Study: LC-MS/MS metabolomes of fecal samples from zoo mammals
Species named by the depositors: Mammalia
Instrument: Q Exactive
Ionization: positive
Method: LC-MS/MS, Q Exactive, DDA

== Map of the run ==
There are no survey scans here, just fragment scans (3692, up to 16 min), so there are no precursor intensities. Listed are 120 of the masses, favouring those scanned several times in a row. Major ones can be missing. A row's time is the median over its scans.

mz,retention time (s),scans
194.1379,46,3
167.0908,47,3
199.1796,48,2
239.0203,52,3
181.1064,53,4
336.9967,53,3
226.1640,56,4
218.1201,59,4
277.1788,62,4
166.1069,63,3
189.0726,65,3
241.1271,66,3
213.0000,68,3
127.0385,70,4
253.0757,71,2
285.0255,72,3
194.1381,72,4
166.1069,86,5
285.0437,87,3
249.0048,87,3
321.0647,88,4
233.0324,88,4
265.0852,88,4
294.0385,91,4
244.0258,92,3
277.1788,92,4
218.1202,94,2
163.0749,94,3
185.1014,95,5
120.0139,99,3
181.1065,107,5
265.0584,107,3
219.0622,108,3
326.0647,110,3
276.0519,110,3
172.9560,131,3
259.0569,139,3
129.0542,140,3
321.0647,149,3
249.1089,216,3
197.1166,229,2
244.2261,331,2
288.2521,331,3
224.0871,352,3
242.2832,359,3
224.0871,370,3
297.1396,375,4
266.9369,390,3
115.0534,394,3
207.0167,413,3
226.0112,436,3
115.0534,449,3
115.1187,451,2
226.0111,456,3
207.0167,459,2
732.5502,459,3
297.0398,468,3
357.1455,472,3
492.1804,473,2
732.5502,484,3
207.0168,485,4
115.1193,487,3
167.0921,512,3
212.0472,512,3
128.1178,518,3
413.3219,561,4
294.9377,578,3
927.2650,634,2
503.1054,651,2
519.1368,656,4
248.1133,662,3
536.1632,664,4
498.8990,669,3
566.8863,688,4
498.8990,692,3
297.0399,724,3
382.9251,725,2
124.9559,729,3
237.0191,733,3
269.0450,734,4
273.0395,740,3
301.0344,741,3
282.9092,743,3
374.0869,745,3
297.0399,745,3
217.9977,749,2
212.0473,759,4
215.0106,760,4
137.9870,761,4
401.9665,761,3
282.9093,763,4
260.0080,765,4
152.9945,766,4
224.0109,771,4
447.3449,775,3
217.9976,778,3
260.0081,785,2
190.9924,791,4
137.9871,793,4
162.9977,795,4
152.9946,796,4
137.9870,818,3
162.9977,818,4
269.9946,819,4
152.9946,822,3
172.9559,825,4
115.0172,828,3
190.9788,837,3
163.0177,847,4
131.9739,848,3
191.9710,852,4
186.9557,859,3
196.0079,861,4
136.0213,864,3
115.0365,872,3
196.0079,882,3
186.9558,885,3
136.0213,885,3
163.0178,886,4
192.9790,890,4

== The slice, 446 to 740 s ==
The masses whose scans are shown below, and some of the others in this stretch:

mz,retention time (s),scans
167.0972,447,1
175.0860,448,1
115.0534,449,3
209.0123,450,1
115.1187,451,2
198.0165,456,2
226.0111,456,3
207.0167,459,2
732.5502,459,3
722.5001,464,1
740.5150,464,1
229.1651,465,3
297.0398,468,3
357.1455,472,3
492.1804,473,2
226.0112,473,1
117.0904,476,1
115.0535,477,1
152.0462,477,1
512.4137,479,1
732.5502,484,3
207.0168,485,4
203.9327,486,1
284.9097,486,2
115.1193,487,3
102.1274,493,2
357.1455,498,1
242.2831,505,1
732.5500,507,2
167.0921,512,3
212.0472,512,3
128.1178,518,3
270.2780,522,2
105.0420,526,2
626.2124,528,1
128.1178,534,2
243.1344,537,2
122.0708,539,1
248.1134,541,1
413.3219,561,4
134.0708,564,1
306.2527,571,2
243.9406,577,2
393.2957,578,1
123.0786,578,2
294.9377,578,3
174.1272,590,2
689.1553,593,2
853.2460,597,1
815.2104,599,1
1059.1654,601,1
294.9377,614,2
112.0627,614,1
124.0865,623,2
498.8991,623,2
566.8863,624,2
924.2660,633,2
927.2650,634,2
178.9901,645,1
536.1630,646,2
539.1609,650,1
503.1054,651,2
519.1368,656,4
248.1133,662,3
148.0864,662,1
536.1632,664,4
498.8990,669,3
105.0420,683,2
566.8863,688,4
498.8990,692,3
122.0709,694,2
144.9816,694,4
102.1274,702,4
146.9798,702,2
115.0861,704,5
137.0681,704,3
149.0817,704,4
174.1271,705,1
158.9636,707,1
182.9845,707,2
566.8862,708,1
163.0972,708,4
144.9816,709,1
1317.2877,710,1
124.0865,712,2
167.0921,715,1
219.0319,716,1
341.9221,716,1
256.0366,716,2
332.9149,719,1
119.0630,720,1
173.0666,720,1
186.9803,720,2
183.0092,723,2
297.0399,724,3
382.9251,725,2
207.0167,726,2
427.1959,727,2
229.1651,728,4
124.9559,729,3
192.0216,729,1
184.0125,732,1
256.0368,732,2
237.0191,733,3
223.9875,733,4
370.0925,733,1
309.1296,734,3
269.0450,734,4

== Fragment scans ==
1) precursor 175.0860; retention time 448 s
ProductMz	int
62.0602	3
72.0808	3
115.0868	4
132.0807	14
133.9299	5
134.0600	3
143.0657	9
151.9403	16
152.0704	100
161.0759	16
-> Best ion formula, uncertain: C10H11N2O+. This spectrum alone may not be enough to confirm it.

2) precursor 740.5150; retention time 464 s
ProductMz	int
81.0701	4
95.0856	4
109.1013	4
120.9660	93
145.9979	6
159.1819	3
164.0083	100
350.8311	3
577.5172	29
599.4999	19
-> C39H76NNaO8P+; most likely C39H76NO8P as [M+Na]+. No structure assigned.
Peak formulas, by exact mass:
- m/z 95.0856 C7H11+
- m/z 109.1013 C8H13+
- m/z 145.9979 C2H6NNaO3P+
- m/z 164.0083 C2H8NNaO4P+
- m/z 599.4999 C37H68NaO4+

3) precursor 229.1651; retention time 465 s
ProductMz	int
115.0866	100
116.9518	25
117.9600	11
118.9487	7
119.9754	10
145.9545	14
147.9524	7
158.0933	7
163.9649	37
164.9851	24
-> Composition C10H21N4O2+; not identified further. Much of the strong signal is not assigned to this ion.

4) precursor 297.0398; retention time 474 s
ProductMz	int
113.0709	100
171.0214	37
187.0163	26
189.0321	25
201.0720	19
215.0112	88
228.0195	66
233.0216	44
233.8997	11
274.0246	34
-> Low-mass fragments fit 113.0709 C5H9N2O+.

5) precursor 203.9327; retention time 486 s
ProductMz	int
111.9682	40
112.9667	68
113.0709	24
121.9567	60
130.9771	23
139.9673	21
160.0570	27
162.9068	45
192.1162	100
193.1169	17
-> No confident match or formula.

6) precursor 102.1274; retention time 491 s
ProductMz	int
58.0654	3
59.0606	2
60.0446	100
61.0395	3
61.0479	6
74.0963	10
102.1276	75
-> Composition C6H16N+; not identified further. Much of the strong signal is not assigned to this ion.

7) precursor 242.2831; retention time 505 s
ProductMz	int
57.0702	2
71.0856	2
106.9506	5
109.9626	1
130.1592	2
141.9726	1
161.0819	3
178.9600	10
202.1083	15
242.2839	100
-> Best ion formula, uncertain: C16H36N+.

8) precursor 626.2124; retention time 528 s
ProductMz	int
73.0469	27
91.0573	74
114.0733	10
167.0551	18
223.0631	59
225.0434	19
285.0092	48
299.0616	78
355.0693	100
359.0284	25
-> Reads as siloxane background ion.

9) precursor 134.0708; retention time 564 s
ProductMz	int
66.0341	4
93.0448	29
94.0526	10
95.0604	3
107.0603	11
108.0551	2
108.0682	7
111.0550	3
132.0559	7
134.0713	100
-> Composition C7H8N3+; not identified further. A better scan would help confirm this.
Peak formulas, by exact mass:
- m/z 66.0341 C4H4N+
- m/z 93.0448 C5H5N2+
- m/z 94.0526 C5H6N2+•
- m/z 95.0604 C5H7N2+
- m/z 107.0603 C6H7N2+
- m/z 108.0551 C5H6N3+
- m/z 108.0682 C6H8N2+•
- m/z 134.0713 precursor

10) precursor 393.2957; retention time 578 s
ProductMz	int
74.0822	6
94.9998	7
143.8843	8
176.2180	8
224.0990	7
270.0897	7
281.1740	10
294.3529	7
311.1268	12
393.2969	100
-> Best ion formula, uncertain: C22H42NaO4+. This ion alone may not settle the call.

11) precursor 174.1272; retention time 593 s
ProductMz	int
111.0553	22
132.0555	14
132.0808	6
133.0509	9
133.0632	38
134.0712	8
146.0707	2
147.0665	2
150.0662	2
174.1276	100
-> Best ion formula, uncertain: C12H16N+. This spectrum alone may not be enough to confirm it.

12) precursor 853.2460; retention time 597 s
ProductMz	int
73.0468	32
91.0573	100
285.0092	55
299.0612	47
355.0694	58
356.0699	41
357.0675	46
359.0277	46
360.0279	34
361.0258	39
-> Unknown.

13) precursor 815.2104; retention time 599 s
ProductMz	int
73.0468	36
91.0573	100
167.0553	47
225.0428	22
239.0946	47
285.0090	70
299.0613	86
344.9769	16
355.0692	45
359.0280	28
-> Reads as siloxane background ion.

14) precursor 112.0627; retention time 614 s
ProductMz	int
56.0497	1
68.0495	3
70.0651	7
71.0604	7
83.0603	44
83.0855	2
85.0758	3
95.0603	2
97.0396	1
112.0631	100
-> Low-mass fragments fit 83.0603 C4H7N2+, 71.0604 C3H7N2+, 70.0651 C4H8N+, 68.0495 C4H6N+. Commonly read as 70.0651 (proline immonium), though other structures fit.

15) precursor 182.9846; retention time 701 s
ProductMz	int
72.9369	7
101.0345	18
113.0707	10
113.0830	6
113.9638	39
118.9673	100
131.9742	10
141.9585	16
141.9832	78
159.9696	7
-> Reads as inorganic or metal-containing ion.

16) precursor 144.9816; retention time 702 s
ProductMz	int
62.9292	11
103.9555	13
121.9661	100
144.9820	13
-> Reads as inorganic or metal-containing ion.

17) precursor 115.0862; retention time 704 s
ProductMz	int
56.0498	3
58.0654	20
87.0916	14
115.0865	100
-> [M+H]+ of C5H10N2O; best candidate, uncertain: 1,3-Dimethyl-2-imidazolidinone, CN1CCN(C)C1=O.
Peak formulas, by exact mass:
- m/z 56.0498 C3H6N+
- m/z 58.0654 C3H8N+
- m/z 87.0916 C4H11N2+
- m/z 115.0865 precursor
Chance of each structure for C5H10N2O [M+H]+:
- 1,3-Dimethyl-2-imidazolidinone, CN1CCN(C)C1=O (68%)
- 1-methylpiperazin-2-one, CN1CCNCC1=O (7%)
- none of these (25%)

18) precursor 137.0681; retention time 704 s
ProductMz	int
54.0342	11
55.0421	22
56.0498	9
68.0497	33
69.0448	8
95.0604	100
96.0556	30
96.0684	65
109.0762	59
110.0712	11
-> Low-mass fragments fit 96.0556 C4H6N3+, 95.0604 C5H7N2+, 69.0448 C3H5N2+, 68.0497 C4H6N+, 56.0498 C3H6N+, 54.0342 C3H4N+.

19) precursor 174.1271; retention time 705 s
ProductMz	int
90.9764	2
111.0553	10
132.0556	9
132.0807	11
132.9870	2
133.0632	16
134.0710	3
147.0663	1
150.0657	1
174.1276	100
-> Best ion formula, uncertain: C12H16N+.

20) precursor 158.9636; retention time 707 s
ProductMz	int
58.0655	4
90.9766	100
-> Reads as salt cluster ion.

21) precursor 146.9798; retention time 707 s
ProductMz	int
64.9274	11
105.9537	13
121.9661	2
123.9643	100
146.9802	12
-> Reads as magnesium adduct ion (MgC2H4N2O2Cl+).

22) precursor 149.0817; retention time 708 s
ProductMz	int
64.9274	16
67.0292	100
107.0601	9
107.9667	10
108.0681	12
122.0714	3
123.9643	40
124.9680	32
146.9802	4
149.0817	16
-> Composition C7H9N4+; not identified further. A better scan would help confirm this.
Peak formulas, by exact mass:
- m/z 67.0292 C3H3N2+
- m/z 107.0601 C6H7N2+
- m/z 108.0681 C6H8N2+•
- m/z 149.0817 precursor
Chance of each structure for C7H8N4 [M+H]+:
- (2,6-dimethylpyrimidin-4-yl)cyanamide, Cc1cc(NC#N)nc(C)n1 (40%)
- (4,6-Dimethylpyrimidin-2-yl)cyanamide, Cc1cc(C)nc(NC#N)n1 (11%)
- 5,7-dimethyl-[1,2,4]triazolo[1,5-a]pyrimidine, Cc1cc(C)n2ncnc2n1 (8%)
- none of these (41%)

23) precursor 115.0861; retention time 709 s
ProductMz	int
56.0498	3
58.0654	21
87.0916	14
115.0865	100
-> [M+H]+ of C5H10N2O; best candidate, uncertain: 1,3-Dimethyl-2-imidazolidinone, CN1CCN(C)C1=O.
Peak formulas, by exact mass:
- m/z 56.0498 C3H6N+
- m/z 58.0654 C3H8N+
- m/z 87.0916 C4H11N2+
- m/z 115.0865 precursor
Chance of each structure for C5H10N2O [M+H]+:
- 1,3-Dimethyl-2-imidazolidinone, CN1CCN(C)C1=O (68%)
- 1-methylpiperazin-2-one, CN1CCNCC1=O (7%)
- none of these (25%)

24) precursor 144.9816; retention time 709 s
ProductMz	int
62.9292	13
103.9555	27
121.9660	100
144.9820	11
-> Reads as inorganic or metal-containing ion.

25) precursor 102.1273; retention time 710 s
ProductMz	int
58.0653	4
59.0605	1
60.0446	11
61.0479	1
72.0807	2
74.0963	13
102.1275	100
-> Likely Triethylamine, CCN(CC)CC (C6H15N, [M+H]+). Likely class: Organonitrogen compounds.
Peak formulas, by exact mass:
- m/z 58.0653 C3H8N+
- m/z 72.0807 C4H10N+
- m/z 74.0963 C4H12N+
- m/z 102.1275 precursor
Chance of each structure for C6H15N [M+H]+:
- Triethylamine, CCN(CC)CC (82%)
- none of these (18%)

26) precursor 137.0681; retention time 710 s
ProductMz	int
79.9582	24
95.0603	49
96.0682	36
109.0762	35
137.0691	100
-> [M+Na]+ of C5H10N2O; best candidate, uncertain: 1,3-Dimethyl-2-imidazolidinone, CN1CCN(C)C1=O. This ion alone may not settle the call.
Peak formulas, by exact mass:
- m/z 95.0603 C5H7N2+
- m/z 137.0691 precursor

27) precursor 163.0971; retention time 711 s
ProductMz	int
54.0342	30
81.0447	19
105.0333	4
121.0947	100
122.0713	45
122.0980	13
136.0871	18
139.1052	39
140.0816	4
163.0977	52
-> Composition C8H11N4+; not identified further.

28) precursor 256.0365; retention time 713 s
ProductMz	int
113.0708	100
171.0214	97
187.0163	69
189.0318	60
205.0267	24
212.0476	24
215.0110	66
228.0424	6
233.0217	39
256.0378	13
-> Precursor loses CO2 to 212.0476.

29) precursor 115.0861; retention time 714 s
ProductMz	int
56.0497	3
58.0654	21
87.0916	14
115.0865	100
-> C5H11N2O+; most likely C5H10N2O as [M+H]+. No structure assigned.
Peak formulas, by exact mass:
- m/z 56.0497 C3H6N+
- m/z 58.0654 C3H8N+
- m/z 87.0916 C4H11N2+
- m/z 115.0865 precursor
Chance of each structure for C5H10N2O [M+H]+:
- 1,3-Dimethyl-2-imidazolidinone, CN1CCN(C)C1=O (34%)
- 1-methylpiperazin-2-one, CN1CCNCC1=O (7%)
- none of these (59%)

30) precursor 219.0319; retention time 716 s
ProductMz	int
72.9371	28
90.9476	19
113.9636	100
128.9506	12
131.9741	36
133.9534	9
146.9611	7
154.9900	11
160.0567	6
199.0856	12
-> Reads as inorganic or metal-containing ion.

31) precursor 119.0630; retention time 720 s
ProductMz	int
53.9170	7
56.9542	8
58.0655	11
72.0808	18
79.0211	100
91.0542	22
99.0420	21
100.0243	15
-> Low-mass fragments fit 72.0808 C4H10N+, 58.0655 C3H8N+.

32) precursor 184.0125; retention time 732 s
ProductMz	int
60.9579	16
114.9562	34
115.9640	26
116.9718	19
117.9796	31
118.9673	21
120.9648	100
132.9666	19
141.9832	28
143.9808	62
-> Reads as inorganic or metal-containing ion.

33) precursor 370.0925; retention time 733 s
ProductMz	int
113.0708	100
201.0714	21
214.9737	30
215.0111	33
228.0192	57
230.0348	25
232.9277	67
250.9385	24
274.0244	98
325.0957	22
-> Low-mass fragments fit 113.0708 C5H9N2O+.

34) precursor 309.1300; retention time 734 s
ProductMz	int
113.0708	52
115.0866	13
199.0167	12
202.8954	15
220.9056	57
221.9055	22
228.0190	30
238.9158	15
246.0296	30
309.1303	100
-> Low-mass fragments fit 115.0866 C5H11N2O+, 113.0708 C5H9N2O+.

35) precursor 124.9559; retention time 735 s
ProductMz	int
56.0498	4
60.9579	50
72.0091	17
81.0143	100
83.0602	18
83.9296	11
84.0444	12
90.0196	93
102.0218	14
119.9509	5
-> No confident match or formula.

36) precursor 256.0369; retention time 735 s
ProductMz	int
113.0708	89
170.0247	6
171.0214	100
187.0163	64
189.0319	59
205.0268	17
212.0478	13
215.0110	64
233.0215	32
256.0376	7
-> Precursor loses CO2 to 212.0478. Low-mass fragments fit 113.0708 C5H9N2O+.

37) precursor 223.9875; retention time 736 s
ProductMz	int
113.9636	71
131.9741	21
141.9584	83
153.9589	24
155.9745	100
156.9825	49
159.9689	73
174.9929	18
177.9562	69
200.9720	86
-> Reads as inorganic or metal-containing ion.

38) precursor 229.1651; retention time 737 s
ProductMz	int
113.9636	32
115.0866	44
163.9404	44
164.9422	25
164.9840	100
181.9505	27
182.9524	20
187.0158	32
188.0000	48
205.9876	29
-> Composition C10H21N4O2+; not identified further. A better scan would help confirm this. Much of the strong signal is not assigned to this ion.

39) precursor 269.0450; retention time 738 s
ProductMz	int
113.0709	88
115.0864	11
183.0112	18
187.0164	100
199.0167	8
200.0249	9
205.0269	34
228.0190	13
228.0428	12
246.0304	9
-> Low-mass fragments fit 115.0864 C5H11N2O+, 113.0709 C5H9N2O+.

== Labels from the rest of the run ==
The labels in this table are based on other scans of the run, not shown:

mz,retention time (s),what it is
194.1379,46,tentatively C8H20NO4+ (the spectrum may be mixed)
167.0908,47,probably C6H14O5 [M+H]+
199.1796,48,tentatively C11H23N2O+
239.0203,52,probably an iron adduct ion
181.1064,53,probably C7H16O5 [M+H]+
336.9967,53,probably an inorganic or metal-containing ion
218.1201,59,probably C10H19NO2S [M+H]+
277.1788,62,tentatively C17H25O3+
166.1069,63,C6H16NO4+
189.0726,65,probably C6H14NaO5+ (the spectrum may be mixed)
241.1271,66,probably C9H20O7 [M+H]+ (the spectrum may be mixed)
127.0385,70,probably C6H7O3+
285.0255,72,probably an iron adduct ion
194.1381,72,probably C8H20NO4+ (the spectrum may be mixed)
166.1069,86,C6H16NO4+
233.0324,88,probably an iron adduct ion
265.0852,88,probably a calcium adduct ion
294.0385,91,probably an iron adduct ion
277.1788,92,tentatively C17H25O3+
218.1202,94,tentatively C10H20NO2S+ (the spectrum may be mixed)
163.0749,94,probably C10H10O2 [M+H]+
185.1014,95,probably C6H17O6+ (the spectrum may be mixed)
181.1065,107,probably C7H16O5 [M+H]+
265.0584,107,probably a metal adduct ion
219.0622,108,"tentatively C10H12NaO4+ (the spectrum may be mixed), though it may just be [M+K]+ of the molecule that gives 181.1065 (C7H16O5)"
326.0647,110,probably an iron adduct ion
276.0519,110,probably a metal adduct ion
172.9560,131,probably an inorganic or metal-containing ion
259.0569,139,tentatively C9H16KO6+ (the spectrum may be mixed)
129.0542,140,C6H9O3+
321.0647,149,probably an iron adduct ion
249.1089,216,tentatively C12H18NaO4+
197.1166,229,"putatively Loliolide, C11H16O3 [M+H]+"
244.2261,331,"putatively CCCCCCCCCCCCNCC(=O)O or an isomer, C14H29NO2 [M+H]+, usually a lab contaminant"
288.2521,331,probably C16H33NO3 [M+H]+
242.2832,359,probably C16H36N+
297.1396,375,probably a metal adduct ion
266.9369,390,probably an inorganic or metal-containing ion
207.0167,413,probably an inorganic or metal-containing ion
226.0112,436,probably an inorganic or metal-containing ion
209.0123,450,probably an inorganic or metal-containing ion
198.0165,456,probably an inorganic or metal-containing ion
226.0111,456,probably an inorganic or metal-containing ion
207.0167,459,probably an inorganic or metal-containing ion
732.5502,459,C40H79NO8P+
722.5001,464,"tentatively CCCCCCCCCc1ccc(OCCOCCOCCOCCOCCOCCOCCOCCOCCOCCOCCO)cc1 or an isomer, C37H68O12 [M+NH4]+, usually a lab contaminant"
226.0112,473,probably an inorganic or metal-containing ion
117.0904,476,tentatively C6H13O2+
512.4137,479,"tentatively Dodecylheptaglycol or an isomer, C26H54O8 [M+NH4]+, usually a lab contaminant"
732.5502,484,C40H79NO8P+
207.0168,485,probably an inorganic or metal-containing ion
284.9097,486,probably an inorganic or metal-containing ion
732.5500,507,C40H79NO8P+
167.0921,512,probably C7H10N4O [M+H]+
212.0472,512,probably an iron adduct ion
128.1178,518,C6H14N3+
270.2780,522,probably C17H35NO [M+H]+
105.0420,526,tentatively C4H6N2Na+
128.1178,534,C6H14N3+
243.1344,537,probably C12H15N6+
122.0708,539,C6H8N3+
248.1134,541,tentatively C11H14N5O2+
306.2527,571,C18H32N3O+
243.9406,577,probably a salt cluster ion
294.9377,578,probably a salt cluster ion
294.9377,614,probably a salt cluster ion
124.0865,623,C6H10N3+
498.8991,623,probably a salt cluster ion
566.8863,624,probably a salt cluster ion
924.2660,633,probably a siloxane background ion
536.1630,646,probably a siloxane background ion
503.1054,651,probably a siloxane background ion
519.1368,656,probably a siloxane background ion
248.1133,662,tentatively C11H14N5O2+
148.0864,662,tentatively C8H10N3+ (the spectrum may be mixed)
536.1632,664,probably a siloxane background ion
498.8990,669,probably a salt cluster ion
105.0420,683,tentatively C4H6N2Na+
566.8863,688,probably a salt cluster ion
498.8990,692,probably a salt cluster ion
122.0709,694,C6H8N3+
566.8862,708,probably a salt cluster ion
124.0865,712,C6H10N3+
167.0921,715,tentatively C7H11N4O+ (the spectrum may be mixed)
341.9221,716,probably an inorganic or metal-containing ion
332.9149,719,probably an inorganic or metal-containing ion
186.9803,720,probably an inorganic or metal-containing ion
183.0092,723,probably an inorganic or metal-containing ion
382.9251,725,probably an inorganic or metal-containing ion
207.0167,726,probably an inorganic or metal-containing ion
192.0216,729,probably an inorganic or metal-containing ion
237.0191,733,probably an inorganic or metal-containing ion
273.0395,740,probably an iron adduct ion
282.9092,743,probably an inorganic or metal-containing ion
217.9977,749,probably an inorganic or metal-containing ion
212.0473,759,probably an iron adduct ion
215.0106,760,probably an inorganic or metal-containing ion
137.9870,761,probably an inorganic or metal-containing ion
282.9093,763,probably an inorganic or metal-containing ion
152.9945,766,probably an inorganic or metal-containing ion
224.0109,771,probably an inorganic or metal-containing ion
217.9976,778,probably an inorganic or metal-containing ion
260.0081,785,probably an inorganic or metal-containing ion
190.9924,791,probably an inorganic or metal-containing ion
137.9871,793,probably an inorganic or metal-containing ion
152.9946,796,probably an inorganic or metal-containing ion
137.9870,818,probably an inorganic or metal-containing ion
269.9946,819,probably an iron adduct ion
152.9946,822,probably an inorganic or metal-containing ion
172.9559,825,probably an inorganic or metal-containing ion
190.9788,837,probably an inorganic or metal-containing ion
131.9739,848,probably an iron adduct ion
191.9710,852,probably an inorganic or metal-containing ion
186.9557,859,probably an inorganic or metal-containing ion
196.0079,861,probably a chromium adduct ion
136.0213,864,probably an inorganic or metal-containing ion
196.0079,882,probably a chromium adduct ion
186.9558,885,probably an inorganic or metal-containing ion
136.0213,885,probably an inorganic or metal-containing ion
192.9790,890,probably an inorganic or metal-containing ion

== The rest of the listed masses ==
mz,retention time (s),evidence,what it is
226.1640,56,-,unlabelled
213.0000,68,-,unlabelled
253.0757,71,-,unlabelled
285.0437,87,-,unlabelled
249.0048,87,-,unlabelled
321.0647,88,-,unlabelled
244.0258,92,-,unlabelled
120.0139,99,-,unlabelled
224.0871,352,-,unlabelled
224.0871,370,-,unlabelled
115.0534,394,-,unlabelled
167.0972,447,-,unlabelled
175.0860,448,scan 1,tentatively C10H11N2O+
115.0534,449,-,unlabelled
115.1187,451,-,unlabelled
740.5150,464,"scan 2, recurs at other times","probably C39H76NO8P [M+Na]+ (perhaps background, or a peak's tail)"
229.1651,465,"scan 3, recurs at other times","probably C10H21N4O2+ (the spectrum may be mixed) (perhaps background, or a peak's tail)"
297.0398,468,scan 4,unlabelled
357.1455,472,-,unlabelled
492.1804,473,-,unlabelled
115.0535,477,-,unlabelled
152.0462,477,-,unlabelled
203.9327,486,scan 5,unlabelled
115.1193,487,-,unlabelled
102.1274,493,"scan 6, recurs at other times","probably C6H16N+ (the spectrum may be mixed) (perhaps background, or a peak's tail)"
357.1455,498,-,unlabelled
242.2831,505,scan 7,tentatively C16H36N+
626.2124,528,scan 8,probably a siloxane background ion
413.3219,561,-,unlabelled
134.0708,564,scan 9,probably C7H8N3+
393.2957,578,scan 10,tentatively C22H42NaO4+
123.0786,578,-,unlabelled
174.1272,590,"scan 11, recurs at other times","tentatively C12H16N+ (perhaps background, or a peak's tail)"
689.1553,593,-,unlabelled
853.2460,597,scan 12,unlabelled
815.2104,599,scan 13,probably a siloxane background ion
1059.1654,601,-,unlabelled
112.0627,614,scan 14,unlabelled
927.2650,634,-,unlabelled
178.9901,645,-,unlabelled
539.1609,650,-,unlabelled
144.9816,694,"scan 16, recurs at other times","probably an inorganic or metal-containing ion (perhaps background, or a peak's tail)"
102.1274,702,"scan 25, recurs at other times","likely Triethylamine, C6H15N [M+H]+, usually a lab contaminant (perhaps background, or a peak's tail)"
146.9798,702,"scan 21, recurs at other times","probably a magnesium adduct ion (perhaps background, or a peak's tail)"
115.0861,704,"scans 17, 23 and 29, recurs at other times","tentatively 1,3-Dimethyl-2-imidazolidinone, C5H10N2O [M+H]+ (perhaps background, or a peak's tail)"
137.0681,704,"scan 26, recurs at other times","tentatively 1,3-Dimethyl-2-imidazolidinone, C5H10N2O [M+Na]+ (perhaps background, or a peak's tail)"
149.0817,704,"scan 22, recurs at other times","probably C7H9N4+ (perhaps background, or a peak's tail)"
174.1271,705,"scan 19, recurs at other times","tentatively C12H16N+ (perhaps background, or a peak's tail)"
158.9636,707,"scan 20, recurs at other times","probably a salt cluster ion (perhaps background, or a peak's tail)"
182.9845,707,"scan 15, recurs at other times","probably an inorganic or metal-containing ion (perhaps background, or a peak's tail)"
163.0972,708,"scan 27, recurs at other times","probably C8H11N4+ (perhaps background, or a peak's tail)"
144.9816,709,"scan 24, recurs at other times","probably an inorganic or metal-containing ion (perhaps background, or a peak's tail)"
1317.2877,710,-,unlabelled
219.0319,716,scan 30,probably an inorganic or metal-containing ion
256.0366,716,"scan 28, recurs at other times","unlabelled (perhaps background, or a peak's tail)"
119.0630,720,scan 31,unlabelled
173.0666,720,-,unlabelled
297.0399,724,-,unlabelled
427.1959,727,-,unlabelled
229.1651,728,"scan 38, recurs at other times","probably C10H21N4O2+ (the spectrum may be mixed) (perhaps background, or a peak's tail)"
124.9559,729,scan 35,unlabelled
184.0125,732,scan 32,probably an inorganic or metal-containing ion
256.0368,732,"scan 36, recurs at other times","unlabelled (perhaps background, or a peak's tail)"
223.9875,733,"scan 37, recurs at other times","probably an inorganic or metal-containing ion (perhaps background, or a peak's tail)"
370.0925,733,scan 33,unlabelled
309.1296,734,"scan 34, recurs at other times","unlabelled (perhaps background, or a peak's tail)"
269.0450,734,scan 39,unlabelled
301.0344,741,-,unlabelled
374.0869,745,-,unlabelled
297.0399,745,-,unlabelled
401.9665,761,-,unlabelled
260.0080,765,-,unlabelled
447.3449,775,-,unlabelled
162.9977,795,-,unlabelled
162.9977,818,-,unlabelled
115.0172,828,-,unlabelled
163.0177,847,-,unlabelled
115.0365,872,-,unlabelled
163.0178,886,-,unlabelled